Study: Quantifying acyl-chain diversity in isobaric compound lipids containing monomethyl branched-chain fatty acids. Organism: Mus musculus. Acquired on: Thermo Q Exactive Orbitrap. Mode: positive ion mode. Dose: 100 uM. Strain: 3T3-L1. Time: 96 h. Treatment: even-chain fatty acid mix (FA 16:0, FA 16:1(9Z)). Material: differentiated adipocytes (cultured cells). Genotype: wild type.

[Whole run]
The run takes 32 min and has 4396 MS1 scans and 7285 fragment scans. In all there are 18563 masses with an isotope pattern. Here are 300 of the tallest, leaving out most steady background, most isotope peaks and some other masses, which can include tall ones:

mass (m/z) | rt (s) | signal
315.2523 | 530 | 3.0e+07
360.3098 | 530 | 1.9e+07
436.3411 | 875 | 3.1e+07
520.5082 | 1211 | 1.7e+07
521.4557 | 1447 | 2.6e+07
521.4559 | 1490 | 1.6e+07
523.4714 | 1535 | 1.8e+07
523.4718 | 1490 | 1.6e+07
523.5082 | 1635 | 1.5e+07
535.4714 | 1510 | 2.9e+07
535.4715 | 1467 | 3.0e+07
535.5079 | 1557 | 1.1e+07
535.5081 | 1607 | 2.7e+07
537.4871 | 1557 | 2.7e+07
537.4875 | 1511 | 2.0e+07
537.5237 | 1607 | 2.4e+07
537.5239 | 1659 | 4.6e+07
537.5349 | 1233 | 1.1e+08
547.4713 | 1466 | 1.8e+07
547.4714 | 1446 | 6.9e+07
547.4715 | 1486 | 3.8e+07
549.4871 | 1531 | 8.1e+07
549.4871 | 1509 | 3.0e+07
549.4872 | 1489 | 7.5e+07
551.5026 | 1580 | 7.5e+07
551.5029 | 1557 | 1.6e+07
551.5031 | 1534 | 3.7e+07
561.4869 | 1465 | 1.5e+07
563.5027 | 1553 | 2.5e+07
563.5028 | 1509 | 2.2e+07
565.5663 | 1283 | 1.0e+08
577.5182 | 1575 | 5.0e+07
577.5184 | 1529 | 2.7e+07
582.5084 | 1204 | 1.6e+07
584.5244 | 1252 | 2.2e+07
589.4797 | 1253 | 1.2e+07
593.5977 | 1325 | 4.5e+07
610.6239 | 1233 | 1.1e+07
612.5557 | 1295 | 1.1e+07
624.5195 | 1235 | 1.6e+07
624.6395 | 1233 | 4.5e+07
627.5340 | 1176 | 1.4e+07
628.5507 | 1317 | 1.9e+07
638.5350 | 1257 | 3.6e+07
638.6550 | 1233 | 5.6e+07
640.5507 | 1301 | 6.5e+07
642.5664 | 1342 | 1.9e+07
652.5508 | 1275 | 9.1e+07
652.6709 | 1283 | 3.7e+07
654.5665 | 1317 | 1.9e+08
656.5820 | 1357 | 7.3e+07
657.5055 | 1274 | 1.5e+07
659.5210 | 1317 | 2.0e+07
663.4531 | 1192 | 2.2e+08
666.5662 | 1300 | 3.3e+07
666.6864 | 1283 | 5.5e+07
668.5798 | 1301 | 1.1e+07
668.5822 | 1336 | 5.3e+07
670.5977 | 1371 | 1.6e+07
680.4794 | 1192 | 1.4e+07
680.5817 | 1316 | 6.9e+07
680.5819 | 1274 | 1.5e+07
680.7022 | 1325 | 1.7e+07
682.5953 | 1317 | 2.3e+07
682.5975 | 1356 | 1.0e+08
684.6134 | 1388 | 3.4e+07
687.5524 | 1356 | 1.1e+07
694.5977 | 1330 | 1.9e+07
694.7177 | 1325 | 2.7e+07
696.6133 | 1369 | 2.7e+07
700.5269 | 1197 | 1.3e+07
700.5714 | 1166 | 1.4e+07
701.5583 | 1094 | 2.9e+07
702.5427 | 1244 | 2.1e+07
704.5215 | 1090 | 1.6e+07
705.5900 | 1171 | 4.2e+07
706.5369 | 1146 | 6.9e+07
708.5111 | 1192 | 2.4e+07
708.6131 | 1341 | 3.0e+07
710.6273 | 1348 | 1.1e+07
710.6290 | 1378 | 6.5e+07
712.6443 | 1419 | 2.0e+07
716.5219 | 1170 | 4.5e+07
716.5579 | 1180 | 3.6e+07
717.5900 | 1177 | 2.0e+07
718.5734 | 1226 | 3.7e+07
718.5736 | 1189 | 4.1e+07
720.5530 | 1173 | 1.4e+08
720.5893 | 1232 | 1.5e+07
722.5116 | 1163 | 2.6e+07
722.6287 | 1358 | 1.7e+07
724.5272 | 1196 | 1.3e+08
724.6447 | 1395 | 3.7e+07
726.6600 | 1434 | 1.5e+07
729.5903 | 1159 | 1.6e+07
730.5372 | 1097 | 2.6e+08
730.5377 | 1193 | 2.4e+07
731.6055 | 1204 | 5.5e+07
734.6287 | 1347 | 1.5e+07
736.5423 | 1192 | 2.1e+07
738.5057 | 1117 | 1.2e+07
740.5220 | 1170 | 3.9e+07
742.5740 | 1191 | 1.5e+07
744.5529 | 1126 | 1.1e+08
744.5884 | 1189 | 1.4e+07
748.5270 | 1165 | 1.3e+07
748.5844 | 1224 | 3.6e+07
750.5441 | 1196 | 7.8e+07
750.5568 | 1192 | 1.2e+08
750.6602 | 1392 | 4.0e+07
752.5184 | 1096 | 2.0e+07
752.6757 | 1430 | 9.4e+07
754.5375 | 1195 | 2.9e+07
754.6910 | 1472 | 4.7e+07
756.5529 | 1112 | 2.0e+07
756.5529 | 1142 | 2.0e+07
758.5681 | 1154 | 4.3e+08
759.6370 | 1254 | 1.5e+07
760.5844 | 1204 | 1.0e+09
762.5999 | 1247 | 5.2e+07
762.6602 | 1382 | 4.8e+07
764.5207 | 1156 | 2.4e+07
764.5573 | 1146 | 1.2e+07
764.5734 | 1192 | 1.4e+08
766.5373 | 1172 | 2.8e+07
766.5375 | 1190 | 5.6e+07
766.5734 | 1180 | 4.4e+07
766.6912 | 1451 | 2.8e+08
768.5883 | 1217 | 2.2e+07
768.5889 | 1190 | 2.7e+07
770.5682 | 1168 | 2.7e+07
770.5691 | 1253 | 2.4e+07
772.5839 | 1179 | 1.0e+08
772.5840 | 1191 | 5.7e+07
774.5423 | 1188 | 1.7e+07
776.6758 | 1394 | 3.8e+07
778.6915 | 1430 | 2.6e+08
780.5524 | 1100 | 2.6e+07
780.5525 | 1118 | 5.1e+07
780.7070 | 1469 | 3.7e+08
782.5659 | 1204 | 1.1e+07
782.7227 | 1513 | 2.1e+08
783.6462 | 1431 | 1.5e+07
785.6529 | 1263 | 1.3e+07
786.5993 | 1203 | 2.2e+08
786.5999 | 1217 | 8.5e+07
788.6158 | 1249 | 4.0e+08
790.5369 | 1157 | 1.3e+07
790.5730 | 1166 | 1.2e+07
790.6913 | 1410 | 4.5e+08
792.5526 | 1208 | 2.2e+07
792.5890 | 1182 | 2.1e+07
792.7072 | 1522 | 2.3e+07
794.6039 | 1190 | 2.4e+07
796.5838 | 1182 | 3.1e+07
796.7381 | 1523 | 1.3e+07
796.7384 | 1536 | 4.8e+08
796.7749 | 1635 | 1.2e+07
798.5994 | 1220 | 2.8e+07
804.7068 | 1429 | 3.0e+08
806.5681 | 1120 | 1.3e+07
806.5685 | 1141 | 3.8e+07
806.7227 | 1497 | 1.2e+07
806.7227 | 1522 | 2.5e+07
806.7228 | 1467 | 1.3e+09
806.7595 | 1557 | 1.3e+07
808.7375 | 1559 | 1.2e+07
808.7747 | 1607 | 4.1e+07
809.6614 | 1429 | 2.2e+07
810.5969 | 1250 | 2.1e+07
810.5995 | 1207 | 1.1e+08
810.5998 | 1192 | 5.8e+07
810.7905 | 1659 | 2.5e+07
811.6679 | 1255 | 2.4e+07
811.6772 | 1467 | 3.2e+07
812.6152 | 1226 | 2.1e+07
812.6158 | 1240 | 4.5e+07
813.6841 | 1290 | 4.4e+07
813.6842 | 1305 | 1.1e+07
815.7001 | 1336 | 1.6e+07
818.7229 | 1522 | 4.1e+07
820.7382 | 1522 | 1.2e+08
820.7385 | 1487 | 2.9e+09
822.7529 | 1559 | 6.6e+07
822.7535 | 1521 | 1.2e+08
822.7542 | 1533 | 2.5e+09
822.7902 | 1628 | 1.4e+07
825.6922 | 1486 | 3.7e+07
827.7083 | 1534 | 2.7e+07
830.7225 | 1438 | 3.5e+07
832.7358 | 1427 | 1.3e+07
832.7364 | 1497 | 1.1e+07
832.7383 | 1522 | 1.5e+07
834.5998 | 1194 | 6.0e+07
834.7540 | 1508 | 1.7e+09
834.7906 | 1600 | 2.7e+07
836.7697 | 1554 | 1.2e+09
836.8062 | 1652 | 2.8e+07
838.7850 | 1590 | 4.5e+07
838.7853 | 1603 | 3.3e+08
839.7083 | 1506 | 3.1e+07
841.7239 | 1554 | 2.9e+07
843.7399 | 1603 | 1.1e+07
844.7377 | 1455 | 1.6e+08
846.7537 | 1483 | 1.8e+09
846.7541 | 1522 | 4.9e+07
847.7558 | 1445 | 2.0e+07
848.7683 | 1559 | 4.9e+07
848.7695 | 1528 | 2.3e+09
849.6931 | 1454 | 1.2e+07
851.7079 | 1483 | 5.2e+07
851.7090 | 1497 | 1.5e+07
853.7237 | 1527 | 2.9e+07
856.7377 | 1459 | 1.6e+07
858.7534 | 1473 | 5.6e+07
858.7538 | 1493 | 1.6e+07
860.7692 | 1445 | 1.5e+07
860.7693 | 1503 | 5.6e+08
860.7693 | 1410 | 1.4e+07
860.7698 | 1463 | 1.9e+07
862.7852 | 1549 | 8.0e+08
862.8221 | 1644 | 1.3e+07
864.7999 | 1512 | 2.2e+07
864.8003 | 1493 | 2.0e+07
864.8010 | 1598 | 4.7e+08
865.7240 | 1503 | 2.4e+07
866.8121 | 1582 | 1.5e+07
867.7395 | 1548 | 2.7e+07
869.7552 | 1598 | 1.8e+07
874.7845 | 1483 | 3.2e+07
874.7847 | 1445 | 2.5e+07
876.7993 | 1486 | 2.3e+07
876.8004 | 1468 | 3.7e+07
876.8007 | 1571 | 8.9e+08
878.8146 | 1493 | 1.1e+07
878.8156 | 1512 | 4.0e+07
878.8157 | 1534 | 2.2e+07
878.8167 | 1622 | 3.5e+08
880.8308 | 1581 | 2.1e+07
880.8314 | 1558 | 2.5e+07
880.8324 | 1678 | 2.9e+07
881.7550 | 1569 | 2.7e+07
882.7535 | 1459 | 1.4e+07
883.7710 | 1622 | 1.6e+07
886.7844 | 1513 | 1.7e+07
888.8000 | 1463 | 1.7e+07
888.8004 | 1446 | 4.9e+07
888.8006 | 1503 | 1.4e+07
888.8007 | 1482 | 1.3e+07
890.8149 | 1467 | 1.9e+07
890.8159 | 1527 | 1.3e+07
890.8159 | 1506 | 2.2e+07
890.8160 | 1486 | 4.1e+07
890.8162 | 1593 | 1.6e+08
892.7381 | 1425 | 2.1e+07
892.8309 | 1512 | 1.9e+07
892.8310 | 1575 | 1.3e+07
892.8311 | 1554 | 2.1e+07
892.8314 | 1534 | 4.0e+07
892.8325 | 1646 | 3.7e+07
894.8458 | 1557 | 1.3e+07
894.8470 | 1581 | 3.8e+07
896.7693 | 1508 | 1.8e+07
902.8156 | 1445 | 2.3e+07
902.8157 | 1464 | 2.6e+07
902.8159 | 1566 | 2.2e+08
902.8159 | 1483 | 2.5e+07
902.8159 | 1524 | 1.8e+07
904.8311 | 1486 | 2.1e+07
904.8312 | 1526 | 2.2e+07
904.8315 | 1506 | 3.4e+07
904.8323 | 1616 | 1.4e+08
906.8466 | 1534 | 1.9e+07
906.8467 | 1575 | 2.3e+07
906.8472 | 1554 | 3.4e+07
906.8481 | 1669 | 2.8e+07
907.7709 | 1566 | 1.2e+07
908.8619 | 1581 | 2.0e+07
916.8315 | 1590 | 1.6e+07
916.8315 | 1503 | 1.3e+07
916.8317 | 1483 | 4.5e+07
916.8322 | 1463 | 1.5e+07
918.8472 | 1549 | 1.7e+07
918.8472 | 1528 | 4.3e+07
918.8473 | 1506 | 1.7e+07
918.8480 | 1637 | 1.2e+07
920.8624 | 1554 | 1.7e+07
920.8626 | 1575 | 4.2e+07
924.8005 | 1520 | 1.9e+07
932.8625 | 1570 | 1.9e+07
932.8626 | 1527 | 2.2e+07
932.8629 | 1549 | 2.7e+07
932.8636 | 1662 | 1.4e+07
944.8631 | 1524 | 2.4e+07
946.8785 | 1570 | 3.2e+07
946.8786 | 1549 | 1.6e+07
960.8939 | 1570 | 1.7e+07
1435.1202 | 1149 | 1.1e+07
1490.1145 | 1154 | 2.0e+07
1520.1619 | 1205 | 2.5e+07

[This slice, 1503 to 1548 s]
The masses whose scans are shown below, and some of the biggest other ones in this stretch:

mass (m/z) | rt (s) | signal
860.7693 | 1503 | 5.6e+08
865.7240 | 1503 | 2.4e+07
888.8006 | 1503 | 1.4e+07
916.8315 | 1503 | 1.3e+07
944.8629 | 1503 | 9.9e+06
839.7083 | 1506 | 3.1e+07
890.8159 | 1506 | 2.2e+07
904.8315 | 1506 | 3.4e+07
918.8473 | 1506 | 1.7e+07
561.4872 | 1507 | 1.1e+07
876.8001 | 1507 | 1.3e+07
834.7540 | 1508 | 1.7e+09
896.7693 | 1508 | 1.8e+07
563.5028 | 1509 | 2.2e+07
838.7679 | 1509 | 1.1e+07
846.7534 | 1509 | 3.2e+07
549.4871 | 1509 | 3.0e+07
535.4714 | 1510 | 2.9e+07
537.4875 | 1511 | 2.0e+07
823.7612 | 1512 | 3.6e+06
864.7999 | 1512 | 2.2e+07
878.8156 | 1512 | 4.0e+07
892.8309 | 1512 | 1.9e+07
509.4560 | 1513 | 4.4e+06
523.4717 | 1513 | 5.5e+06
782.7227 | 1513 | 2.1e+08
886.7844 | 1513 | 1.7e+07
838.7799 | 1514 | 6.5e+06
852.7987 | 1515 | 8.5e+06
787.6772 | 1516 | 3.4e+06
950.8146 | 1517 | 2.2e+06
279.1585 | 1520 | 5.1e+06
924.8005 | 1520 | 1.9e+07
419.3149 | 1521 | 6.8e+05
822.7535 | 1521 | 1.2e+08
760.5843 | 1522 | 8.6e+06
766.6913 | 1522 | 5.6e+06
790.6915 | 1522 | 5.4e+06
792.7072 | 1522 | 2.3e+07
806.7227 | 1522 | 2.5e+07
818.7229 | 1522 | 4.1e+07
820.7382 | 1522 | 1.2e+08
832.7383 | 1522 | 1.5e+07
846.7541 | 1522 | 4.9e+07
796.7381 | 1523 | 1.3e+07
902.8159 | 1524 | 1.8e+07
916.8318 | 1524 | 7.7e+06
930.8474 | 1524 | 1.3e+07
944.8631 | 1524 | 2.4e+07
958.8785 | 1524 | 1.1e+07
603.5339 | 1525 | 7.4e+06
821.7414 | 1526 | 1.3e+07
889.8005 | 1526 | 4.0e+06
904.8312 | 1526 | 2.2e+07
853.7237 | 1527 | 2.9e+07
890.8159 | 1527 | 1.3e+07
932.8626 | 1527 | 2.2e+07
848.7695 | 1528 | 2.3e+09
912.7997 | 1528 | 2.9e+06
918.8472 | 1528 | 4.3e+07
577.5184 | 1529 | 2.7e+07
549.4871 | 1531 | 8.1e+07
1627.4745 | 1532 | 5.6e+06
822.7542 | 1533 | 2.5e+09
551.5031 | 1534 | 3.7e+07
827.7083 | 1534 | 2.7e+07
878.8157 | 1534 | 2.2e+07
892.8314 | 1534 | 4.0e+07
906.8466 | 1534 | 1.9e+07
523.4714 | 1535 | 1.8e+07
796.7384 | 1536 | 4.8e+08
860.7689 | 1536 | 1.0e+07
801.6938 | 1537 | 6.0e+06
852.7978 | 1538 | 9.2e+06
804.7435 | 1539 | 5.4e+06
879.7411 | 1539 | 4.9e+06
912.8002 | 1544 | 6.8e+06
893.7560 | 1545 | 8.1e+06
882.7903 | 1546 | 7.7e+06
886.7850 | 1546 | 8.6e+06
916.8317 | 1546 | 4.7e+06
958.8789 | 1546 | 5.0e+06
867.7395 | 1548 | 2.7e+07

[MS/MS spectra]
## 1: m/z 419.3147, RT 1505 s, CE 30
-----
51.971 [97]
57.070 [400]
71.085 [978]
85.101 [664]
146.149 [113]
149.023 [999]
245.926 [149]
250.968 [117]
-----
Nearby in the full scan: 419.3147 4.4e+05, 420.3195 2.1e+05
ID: C26H43O4+; most likely C26H42O4 as [M+H]+. No structure assigned. (p = 0.97). Class: Benzene and substituted derivatives.
Peaks:
  57.070 = C4H9+
  71.085 = C5H11+
  85.101 = C6H13+
  149.023 = C8H5O3+

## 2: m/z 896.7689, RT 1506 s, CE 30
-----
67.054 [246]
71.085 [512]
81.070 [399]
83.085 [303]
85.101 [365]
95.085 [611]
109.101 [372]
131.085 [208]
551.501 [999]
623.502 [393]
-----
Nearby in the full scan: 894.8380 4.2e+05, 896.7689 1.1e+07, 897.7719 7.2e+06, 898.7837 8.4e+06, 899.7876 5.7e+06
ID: [M+NH4]+ of TG 54:6, C57H98O6 (rule-based lipid annotation).
Peaks:
  67.054 = C5H7+
  71.085 = C5H11+
  81.070 = C6H9+
  83.085 = C6H11+
  85.101 = C6H13+
  95.085 = C7H11+
  109.101 = C8H13+
  131.085 = C10H11+
  551.501 = C35H67O4+
  623.502 = C41H67O4+

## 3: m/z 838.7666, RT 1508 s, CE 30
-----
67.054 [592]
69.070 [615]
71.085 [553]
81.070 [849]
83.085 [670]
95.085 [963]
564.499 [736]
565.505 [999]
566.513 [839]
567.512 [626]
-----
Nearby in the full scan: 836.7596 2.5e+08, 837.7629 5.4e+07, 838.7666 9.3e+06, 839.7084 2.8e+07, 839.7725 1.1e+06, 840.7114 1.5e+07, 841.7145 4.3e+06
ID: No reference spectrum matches. No confident formula. Fragments with one fitting formula: 95.085 C7H11+, 83.085 C6H11+, 81.070 C6H9+, 71.085 C5H11+, 69.070 C5H9+, 67.054 C5H7+.

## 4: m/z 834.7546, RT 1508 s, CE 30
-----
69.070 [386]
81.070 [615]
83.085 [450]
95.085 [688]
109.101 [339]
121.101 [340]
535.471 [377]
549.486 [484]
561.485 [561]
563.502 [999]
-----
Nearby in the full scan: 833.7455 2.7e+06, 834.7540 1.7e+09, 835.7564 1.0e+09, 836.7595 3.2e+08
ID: [M+NH4]+ of TG 49:2, C52H96O6 (rule-based lipid annotation).
Peaks:
  69.070 = C5H9+
  81.070 = C6H9+
  83.085 = C6H11+
  95.085 = C7H11+
  109.101 = C8H13+
  121.101 = C9H13+
  535.471 = C34H63O4+
  549.486 = C35H65O4+
  561.485 = C36H65O4+
  563.502 = C36H67O4+

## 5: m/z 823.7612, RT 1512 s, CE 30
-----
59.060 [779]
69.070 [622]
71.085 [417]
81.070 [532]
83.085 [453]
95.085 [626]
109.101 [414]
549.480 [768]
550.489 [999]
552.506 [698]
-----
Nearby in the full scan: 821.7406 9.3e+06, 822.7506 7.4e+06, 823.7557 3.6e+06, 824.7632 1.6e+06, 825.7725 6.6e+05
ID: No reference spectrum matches. No confident formula. Fragments with one fitting formula: 109.101 C8H13+, 95.085 C7H11+, 83.085 C6H11+, 81.070 C6H9+, 71.085 C5H11+, 69.070 C5H9+, 59.060 C2H7N2+.

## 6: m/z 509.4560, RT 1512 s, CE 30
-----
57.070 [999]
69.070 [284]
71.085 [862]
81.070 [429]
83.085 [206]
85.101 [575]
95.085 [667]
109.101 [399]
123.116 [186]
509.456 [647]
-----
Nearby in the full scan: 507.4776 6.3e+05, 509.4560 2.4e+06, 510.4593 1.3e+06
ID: Ion formula C32H61O4+; adduct and structure open. (p = 0.92). Class: Glycerolipids.
Peaks:
  57.070 = C4H9+
  69.070 = C5H9+
  71.085 = C5H11+
  81.070 = C6H9+
  83.085 = C6H11+
  85.101 = C6H13+
  95.085 = C7H11+
  109.101 = C8H13+
  123.116 = C9H15+
  509.456 = C32H61O4+ precursor

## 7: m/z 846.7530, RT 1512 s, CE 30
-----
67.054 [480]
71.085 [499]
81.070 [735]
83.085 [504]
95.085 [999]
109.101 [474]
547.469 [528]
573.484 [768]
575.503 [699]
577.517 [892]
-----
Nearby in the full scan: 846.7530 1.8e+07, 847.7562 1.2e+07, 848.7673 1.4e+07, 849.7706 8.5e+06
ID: Level 3: TG 50:3 | C53H96O6 | [M+NH4]+.
Peaks:
  67.054 = C5H7+
  71.085 = C5H11+
  81.070 = C6H9+
  83.085 = C6H11+
  95.085 = C7H11+
  109.101 = C8H13+
  547.469 = C35H63O4+
  573.484 = C37H65O4+
  575.503 = C37H67O4+
  577.517 = C37H69O4+

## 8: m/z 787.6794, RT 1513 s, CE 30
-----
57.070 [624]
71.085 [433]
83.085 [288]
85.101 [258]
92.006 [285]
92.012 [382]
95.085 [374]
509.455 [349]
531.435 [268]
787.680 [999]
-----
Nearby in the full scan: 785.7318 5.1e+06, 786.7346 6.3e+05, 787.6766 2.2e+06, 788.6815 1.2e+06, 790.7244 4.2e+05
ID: Best ion formula, uncertain: C48H92NaO6+.
Peaks:
  57.070 = C4H9+
  71.085 = C5H11+
  83.085 = C6H11+
  85.101 = C6H13+
  95.085 = C7H11+
  509.455 = C32H61O4+
  531.435 = C32H60NaO4+
  787.680 = C48H92NaO6+ precursor

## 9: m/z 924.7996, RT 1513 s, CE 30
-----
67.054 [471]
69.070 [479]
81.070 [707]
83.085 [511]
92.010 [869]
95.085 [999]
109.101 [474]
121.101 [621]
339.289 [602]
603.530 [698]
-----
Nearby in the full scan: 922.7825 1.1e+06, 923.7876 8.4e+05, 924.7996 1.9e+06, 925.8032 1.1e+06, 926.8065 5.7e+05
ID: Best ion formula, uncertain: C59H106NO6+.
Peaks:
  67.054 = C5H7+
  69.070 = C5H9+
  81.070 = C6H9+
  83.085 = C6H11+
  95.085 = C7H11+
  109.101 = C8H13+
  121.101 = C9H13+
  339.289 = C21H39O3+

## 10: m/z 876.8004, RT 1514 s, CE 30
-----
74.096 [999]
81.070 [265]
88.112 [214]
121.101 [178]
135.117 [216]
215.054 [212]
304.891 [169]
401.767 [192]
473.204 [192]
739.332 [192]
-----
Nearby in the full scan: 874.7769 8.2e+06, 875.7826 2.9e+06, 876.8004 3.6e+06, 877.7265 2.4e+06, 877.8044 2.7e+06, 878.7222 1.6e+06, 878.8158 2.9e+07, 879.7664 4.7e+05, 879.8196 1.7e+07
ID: Ion formula C55H106NO6+; adduct and structure open. (p = 0.92).
Peaks:
  74.096 = C4H12N+
  81.070 = C6H9+
  88.112 = C5H14N+
  121.101 = C9H13+
  135.117 = C10H15+
  215.054 = C9H11O6+

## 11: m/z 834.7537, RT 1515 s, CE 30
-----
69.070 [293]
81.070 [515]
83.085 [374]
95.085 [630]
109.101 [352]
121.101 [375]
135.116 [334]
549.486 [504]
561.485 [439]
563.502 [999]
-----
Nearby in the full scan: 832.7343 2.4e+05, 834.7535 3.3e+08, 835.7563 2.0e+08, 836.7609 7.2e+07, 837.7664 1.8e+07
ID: [M+NH4]+ of TG 49:2, C52H96O6 (rule-based lipid annotation).
Peaks:
  69.070 = C5H9+
  81.070 = C6H9+
  83.085 = C6H11+
  95.085 = C7H11+
  109.101 = C8H13+
  121.101 = C9H13+
  135.116 = C10H15+
  549.486 = C35H65O4+
  561.485 = C36H65O4+
  563.502 = C36H67O4+

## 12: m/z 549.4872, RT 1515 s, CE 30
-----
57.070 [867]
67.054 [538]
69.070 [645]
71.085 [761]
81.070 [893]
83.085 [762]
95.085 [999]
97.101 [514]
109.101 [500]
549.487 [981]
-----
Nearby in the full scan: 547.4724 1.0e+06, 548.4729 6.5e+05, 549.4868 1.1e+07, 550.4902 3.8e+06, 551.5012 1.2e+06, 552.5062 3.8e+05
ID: Appears at about the same time as scan 4, which has this ion among its fragments, so it may be a piece broken off in the ion source. Going by this scan only: Ion formula C35H65O4+; adduct and structure open. (p = 1.00). Class: Glycerolipids.
Peaks:
  57.070 = C4H9+
  67.054 = C5H7+
  69.070 = C5H9+
  71.085 = C5H11+
  81.070 = C6H9+
  83.085 = C6H11+
  95.085 = C7H11+
  97.101 = C7H13+
  109.101 = C8H13+
  549.487 = C35H65O4+ precursor

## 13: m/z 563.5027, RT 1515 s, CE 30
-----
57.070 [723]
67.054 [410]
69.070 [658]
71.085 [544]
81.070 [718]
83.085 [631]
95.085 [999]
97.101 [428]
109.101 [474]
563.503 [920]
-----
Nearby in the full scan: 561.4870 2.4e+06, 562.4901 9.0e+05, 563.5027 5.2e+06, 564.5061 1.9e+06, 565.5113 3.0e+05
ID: Appears at about the same time as scan 4, whose fragments include this mass, so it may be a piece formed before the scan. Going by this scan only: Ion formula C36H67O4+; adduct and structure open. (p = 0.99).
Peaks:
  57.070 = C4H9+
  67.054 = C5H7+
  69.070 = C5H9+
  71.085 = C5H11+
  81.070 = C6H9+
  83.085 = C6H11+
  95.085 = C7H11+
  97.101 = C7H13+
  109.101 = C8H13+
  563.503 = C36H67O4+ precursor

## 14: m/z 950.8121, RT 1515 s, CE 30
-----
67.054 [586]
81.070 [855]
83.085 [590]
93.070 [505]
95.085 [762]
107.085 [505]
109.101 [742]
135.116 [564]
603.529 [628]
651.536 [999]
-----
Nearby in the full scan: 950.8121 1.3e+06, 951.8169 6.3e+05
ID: Ion formula C61H108NO6+; adduct and structure open. (p = 1.00). Class: Glycerolipids.
Peaks:
  67.054 = C5H7+
  81.070 = C6H9+
  83.085 = C6H11+
  93.070 = C7H9+
  95.085 = C7H11+
  107.085 = C8H11+
  109.101 = C8H13+
  135.116 = C10H15+

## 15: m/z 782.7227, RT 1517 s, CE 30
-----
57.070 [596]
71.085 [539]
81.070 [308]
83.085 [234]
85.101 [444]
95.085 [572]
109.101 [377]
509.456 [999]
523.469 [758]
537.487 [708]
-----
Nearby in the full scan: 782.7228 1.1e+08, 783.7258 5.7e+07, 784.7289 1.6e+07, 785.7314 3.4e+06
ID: [M+NH4]+ of TG 45:0, C48H92O6 (rule-based lipid annotation).
Peaks:
  57.070 = C4H9+
  71.085 = C5H11+
  81.070 = C6H9+
  83.085 = C6H11+
  85.101 = C6H13+
  95.085 = C7H11+
  109.101 = C8H13+
  509.456 = C32H61O4+
  523.469 = C33H63O4+
  537.487 = C34H65O4+

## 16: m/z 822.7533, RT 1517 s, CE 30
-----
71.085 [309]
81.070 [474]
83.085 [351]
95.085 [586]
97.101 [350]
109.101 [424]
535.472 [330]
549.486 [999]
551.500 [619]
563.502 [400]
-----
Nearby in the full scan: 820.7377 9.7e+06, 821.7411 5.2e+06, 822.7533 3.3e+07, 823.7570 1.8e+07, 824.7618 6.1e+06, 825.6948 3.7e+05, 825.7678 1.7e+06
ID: triacylglycerol; TG 48:1; C51H96O6; [M+NH4]+.
Peaks:
  71.085 = C5H11+
  81.070 = C6H9+
  83.085 = C6H11+
  95.085 = C7H11+
  97.101 = C7H13+
  109.101 = C8H13+
  535.472 = C34H63O4+
  549.486 = C35H65O4+
  551.500 = C35H67O4+
  563.502 = C36H67O4+

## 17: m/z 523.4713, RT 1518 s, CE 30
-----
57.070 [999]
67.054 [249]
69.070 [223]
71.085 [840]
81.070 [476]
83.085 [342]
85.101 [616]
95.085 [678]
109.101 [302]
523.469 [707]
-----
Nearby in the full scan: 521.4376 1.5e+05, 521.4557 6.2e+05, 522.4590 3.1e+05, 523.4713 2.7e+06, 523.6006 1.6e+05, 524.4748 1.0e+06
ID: Ion formula C33H63O4+; adduct and structure open. (p = 1.00). Class: Glycerolipids.
Peaks:
  57.070 = C4H9+
  67.054 = C5H7+
  69.070 = C5H9+
  71.085 = C5H11+
  81.070 = C6H9+
  83.085 = C6H11+
  85.101 = C6H13+
  95.085 = C7H11+
  109.101 = C8H13+
  523.469 = C33H63O4+ precursor

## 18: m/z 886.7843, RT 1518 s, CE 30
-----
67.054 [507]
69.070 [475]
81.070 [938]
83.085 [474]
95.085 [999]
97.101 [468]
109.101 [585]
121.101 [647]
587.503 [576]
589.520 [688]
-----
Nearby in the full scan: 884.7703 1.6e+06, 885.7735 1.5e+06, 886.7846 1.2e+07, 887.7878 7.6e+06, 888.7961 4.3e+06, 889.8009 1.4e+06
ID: triacylglycerol; TG 53:4; C56H100O6; [M+NH4]+.
Peaks:
  67.054 = C5H7+
  69.070 = C5H9+
  81.070 = C6H9+
  83.085 = C6H11+
  95.085 = C7H11+
  97.101 = C7H13+
  109.101 = C8H13+
  121.101 = C9H13+
  587.503 = C38H67O4+

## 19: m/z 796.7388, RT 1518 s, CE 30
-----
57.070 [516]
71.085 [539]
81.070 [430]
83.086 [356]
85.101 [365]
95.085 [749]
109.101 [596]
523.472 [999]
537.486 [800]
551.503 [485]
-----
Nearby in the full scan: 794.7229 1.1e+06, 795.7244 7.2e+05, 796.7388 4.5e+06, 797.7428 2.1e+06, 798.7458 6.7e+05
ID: Lipid: TG 46:0 (C49H94O6, [M+NH4]+).
Peaks:
  57.070 = C4H9+
  71.085 = C5H11+
  81.070 = C6H9+
  83.086 = C6H11+
  85.101 = C6H13+
  95.085 = C7H11+
  109.101 = C8H13+
  523.472 = C33H63O4+
  537.486 = C34H65O4+
  551.503 = C35H67O4+

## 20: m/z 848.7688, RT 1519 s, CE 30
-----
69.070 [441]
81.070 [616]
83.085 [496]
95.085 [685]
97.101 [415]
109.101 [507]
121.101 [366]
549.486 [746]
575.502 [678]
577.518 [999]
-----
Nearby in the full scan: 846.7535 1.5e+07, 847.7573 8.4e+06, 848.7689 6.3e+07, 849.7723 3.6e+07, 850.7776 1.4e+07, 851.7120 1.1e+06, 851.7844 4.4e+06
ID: Lipid: TG 50:2 (C53H98O6, [M+NH4]+).
Peaks:
  69.070 = C5H9+
  81.070 = C6H9+
  83.085 = C6H11+
  95.085 = C7H11+
  97.101 = C7H13+
  109.101 = C8H13+
  121.101 = C9H13+
  549.486 = C35H65O4+
  575.502 = C37H67O4+
  577.518 = C37H69O4+

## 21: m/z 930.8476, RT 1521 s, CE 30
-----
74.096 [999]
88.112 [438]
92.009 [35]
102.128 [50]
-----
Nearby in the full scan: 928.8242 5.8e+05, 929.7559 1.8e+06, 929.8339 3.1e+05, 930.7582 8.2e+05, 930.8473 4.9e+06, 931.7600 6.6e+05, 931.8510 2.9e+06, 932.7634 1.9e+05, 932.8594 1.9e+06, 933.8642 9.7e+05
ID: Ion formula C59H112NO6+; adduct and structure open. (p = 0.97) Class: Glycerolipids.

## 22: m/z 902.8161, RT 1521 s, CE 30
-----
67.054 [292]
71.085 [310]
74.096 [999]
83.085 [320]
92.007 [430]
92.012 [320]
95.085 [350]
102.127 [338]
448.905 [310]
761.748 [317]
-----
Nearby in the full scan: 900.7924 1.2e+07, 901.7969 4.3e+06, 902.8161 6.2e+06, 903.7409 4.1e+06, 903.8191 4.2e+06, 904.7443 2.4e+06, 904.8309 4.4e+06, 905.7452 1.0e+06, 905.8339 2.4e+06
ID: Ion formula C57H108NO6+; adduct and structure open. (p = 0.97).
Peaks:
  67.054 = C5H7+
  71.085 = C5H11+
  83.085 = C6H11+
  95.085 = C7H11+

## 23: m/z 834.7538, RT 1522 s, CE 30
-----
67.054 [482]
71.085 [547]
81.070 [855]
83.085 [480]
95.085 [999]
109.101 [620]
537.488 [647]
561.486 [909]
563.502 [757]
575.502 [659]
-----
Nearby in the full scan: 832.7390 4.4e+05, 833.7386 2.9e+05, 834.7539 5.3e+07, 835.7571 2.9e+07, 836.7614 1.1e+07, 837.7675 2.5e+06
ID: triacylglycerol; TG 49:2; C52H96O6; [M+NH4]+.
Peaks:
  67.054 = C5H7+
  71.085 = C5H11+
  81.070 = C6H9+
  83.085 = C6H11+
  95.085 = C7H11+
  109.101 = C8H13+
  537.488 = C34H65O4+
  561.486 = C36H65O4+
  563.502 = C36H67O4+
  575.502 = C37H67O4+

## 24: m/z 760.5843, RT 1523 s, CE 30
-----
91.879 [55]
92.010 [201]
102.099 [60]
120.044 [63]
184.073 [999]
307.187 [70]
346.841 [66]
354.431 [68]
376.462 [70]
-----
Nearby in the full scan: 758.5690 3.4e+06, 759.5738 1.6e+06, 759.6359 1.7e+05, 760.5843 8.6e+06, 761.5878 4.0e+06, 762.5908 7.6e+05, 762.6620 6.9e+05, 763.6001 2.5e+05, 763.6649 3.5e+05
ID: PC 34:1, C42H82NO8P, [M+H]+; phosphatidylcholine by its class-specific fragments.
Peaks:
  120.044 = C7H6NO+
  184.073 = C5H15NO4P+

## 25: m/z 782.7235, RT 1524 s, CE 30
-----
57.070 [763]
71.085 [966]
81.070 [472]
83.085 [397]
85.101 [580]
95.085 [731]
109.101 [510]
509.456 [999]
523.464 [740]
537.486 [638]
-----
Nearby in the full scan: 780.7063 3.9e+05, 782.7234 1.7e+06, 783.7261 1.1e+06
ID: Best ion formula, uncertain: C48H96NO6+.
Peaks:
  57.070 = C4H9+
  71.085 = C5H11+
  81.070 = C6H9+
  83.085 = C6H11+
  85.101 = C6H13+
  95.085 = C7H11+
  109.101 = C8H13+
  509.456 = C32H61O4+
  537.486 = C34H65O4+

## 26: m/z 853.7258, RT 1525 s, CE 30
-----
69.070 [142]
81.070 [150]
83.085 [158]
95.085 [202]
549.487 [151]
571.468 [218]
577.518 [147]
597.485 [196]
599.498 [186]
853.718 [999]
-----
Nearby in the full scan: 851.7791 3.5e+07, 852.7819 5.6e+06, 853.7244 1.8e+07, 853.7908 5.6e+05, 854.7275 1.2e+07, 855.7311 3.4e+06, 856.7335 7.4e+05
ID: Elutes with scan 20, and the two masses fit one molecule, C53H98O6, as [M+NH4]+ there and [M+Na]+ here. Without that clue: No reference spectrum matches. No confident formula. Fragments with one fitting formula: 95.085 C7H11+, 83.085 C6H11+, 81.070 C6H9+, 69.070 C5H9+.

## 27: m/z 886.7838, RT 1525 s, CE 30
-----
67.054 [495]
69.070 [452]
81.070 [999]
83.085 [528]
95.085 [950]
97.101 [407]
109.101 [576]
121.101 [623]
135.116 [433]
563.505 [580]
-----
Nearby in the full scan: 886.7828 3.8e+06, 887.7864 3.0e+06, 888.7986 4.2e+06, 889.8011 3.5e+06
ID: Level 3: TG 53:4 | C56H100O6 | [M+NH4]+.
Peaks:
  67.054 = C5H7+
  69.070 = C5H9+
  81.070 = C6H9+
  83.085 = C6H11+
  95.085 = C7H11+
  97.101 = C7H13+
  109.101 = C8H13+
  121.101 = C9H13+
  135.116 = C10H15+

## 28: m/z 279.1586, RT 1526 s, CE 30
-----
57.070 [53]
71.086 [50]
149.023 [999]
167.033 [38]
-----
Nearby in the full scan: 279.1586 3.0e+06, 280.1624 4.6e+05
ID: Ion formula C16H23O4+; adduct and structure open. (p = 1.00). Class: Benzene and substituted derivatives.
Peaks:
  57.070 = C4H9+
  71.086 = C5H11+
  149.023 = C8H5O3+

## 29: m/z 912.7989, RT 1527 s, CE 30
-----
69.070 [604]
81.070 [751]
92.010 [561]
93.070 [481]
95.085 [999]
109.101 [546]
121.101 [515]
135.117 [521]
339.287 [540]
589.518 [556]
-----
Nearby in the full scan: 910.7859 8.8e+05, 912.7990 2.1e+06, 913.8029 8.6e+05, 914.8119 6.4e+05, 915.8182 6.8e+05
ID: Best ion formula, uncertain: C58H106NO6+.
Peaks:
  69.070 = C5H9+
  81.070 = C6H9+
  93.070 = C7H9+
  95.085 = C7H11+
  109.101 = C8H13+
  121.101 = C9H13+
  135.117 = C10H15+
  339.287 = C21H39O3+
  589.518 = C38H69O4+

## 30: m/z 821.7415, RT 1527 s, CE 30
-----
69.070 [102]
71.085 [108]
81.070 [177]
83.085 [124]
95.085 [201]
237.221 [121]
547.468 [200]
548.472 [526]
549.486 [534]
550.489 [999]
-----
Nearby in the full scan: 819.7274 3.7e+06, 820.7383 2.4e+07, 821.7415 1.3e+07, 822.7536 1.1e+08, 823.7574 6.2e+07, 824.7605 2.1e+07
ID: Ion formula C51H98NO6+; adduct and structure open. The selected precursor is its M+1 isotope peak.

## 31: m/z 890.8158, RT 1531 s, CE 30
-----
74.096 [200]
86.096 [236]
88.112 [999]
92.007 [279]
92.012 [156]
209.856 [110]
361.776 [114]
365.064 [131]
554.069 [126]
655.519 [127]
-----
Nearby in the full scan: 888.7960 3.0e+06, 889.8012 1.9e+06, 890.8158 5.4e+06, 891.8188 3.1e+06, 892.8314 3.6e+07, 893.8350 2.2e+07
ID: Ion formula C56H108NO6+; adduct and structure open. (p = 0.90)

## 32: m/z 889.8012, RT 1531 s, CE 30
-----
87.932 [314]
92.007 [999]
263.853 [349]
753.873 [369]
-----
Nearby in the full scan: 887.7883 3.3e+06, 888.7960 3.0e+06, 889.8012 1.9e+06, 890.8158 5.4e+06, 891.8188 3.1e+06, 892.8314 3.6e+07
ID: Best ion formula, uncertain: C56H106NO6+. The selected precursor is its M+1 isotope peak.

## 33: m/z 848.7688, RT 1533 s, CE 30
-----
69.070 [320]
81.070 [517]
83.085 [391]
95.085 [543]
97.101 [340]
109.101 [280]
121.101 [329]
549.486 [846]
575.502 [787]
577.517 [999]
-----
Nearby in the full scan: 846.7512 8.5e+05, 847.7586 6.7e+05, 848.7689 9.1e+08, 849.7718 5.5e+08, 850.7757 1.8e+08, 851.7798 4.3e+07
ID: Lipid: TG 50:2 (C53H98O6, [M+NH4]+).
Peaks:
  69.070 = C5H9+
  81.070 = C6H9+
  83.085 = C6H11+
  95.085 = C7H11+
  97.101 = C7H13+
  109.101 = C8H13+
  121.101 = C9H13+
  549.486 = C35H65O4+
  575.502 = C37H67O4+
  577.517 = C37H69O4+

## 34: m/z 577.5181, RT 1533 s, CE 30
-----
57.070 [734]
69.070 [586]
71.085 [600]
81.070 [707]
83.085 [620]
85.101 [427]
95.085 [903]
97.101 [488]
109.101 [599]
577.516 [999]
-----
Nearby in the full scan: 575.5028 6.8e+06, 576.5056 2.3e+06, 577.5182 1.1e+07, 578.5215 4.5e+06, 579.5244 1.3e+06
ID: This mass peaks at the same time as that of scan 20, whose fragments include this mass, so it may be a piece formed before the scan. From this scan alone: Ion formula C37H69O4+; adduct and structure open. (p = 1.00). Class: Glycerolipids.
Peaks:
  57.070 = C4H9+
  69.070 = C5H9+
  71.085 = C5H11+
  81.070 = C6H9+
  83.085 = C6H11+
  85.101 = C6H13+
  95.085 = C7H11+
  97.101 = C7H13+
  109.101 = C8H13+
  577.516 = C37H69O4+ precursor

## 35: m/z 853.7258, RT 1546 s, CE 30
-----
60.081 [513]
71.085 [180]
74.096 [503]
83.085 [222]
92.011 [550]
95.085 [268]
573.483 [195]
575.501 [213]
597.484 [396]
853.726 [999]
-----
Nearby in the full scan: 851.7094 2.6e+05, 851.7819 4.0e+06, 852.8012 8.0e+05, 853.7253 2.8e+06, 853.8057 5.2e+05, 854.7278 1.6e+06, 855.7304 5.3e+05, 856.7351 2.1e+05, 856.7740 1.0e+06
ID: This mass peaks at the same time as that of scan 20, and together they fit one molecule, C53H98O6, as [M+NH4]+ there and [M+Na]+ here. That would make the ion C53H98NaO6+.
Peaks:
  71.085 = C5H11+
  83.085 = C6H11+
  95.085 = C7H11+
  573.483 = C35H66NaO4+
  597.484 = C37H66NaO4+
  853.726 = C53H98NaO6+ precursor

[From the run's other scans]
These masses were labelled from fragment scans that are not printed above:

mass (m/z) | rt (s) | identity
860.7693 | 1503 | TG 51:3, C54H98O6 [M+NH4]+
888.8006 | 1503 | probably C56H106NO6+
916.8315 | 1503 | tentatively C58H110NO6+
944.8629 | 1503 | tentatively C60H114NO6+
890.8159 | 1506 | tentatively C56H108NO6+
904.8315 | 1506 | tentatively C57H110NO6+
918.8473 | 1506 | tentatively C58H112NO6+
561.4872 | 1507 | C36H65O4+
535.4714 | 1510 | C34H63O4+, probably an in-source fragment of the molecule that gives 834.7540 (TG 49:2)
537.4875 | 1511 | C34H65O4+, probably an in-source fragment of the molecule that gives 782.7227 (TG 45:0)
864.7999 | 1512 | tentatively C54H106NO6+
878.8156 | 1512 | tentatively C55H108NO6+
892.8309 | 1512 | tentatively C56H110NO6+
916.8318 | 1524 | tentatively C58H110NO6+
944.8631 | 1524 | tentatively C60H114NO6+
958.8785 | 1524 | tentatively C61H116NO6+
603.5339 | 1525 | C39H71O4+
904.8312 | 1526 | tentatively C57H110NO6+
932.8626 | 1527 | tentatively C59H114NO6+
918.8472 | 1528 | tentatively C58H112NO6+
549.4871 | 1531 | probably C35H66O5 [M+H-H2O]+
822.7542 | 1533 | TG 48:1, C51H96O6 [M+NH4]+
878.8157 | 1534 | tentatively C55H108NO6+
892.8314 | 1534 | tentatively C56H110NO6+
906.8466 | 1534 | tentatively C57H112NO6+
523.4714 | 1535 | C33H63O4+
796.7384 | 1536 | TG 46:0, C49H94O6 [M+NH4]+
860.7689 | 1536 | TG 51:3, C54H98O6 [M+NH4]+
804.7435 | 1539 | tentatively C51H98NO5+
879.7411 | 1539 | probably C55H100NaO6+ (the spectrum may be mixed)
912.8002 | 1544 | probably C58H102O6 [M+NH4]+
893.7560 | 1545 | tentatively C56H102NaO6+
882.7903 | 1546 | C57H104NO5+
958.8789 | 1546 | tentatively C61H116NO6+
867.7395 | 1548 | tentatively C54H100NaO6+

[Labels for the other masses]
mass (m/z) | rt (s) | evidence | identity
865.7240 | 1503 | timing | probably [M+Na]+ of the molecule that gives 860.7693 (TG 51:3)
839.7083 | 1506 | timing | probably [M+Na]+ of the molecule that gives 834.7540 (TG 49:2)
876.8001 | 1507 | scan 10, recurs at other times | C55H106NO6+ (perhaps background, or a peak's tail)
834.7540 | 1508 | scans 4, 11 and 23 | TG 49:2, C52H96O6 [M+NH4]+
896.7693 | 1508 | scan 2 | TG 54:6, C57H98O6 [M+NH4]+
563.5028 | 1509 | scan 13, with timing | C36H67O4+, probably an in-source fragment of the molecule that gives 834.7540 (TG 49:2)
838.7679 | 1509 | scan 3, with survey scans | probably an isotope peak of 834.7540
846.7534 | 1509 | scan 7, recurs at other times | TG 50:3, C53H96O6 [M+NH4]+ (perhaps background, or a peak's tail)
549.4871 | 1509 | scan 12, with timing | C35H65O4+, probably an in-source fragment of the molecule that gives 834.7540 (TG 49:2)
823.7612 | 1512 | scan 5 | unassigned
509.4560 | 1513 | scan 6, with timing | C32H61O4+, probably an in-source fragment of the molecule that gives 782.7227 (TG 45:0)
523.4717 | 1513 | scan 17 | C33H63O4+
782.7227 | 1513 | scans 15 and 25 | TG 45:0, C48H92O6 [M+NH4]+
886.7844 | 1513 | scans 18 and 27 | TG 53:4, C56H100O6 [M+NH4]+
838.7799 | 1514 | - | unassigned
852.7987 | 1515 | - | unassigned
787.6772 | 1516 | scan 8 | tentatively C48H92NaO6+
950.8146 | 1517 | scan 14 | C61H108NO6+
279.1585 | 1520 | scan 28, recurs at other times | C16H23O4+ (perhaps background, or a peak's tail)
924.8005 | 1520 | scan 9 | tentatively C59H106NO6+
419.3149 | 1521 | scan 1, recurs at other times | probably C26H42O4 [M+H]+ (perhaps background, or a peak's tail)
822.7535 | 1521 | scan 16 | TG 48:1, C51H96O6 [M+NH4]+
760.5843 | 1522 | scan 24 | PC 34:1, C42H82NO8P [M+H]+
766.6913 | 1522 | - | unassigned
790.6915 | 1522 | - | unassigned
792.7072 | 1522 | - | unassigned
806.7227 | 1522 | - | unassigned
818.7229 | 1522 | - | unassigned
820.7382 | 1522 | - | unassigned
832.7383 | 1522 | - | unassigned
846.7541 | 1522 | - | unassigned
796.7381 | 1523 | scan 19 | TG 46:0, C49H94O6 [M+NH4]+
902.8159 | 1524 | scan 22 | C57H108NO6+
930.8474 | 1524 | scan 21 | C59H112NO6+
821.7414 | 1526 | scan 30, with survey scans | probably an isotope peak of 820.7379
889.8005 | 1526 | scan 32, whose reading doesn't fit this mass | unassigned
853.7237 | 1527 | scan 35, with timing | probably [M+Na]+ of the molecule that gives 848.7695 (TG 50:2)
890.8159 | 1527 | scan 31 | C56H108NO6+
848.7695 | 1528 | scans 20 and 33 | TG 50:2, C53H98O6 [M+NH4]+
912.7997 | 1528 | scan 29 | tentatively C58H106NO6+
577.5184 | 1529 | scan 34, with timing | C37H69O4+, probably an in-source fragment of the molecule that gives 848.7695 (TG 50:2)
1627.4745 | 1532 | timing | probably [2M+NH4]+ of the molecule that gives 822.7542 (TG 48:1)
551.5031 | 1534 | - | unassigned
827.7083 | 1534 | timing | probably [M+Na]+ of the molecule that gives 822.7542 (TG 48:1)
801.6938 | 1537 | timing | probably [M+Na]+ of the molecule that gives 796.7384 (TG 46:0)
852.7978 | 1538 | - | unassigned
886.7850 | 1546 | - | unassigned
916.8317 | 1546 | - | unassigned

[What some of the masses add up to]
- At 1503 s, 2 masses probably come from one molecule, TG 51:3 (C54H98O6): 860.7693 [M+NH4]+ and 865.7240 [M+Na]+.
- At 1508 s, 5 masses probably come from one molecule, TG 49:2 (C52H96O6): 834.7540 [M+NH4]+, 839.7083 [M+Na]+, 535.4714 fragment, 549.4871 fragment and 563.5028 fragment.
- At 1513 s, 3 masses probably come from one molecule, TG 45:0 (C48H92O6): 782.7227 [M+NH4]+, 509.4560 fragment and 537.4875 fragment.
- At 1528 s, 3 masses probably come from one molecule, TG 50:2 (C53H98O6): 848.7695 [M+NH4]+, 853.7237 [M+Na]+ and 577.5184 fragment.
- At 1533 s, 3 masses probably come from one molecule, TG 48:1 (C51H96O6): 822.7542 [M+NH4]+, 827.7083 [M+Na]+ and 1627.4745 [2M+NH4]+.
- At 1536 s, 2 masses probably come from one molecule, TG 46:0 (C49H94O6): 796.7384 [M+NH4]+ and 801.6938 [M+Na]+.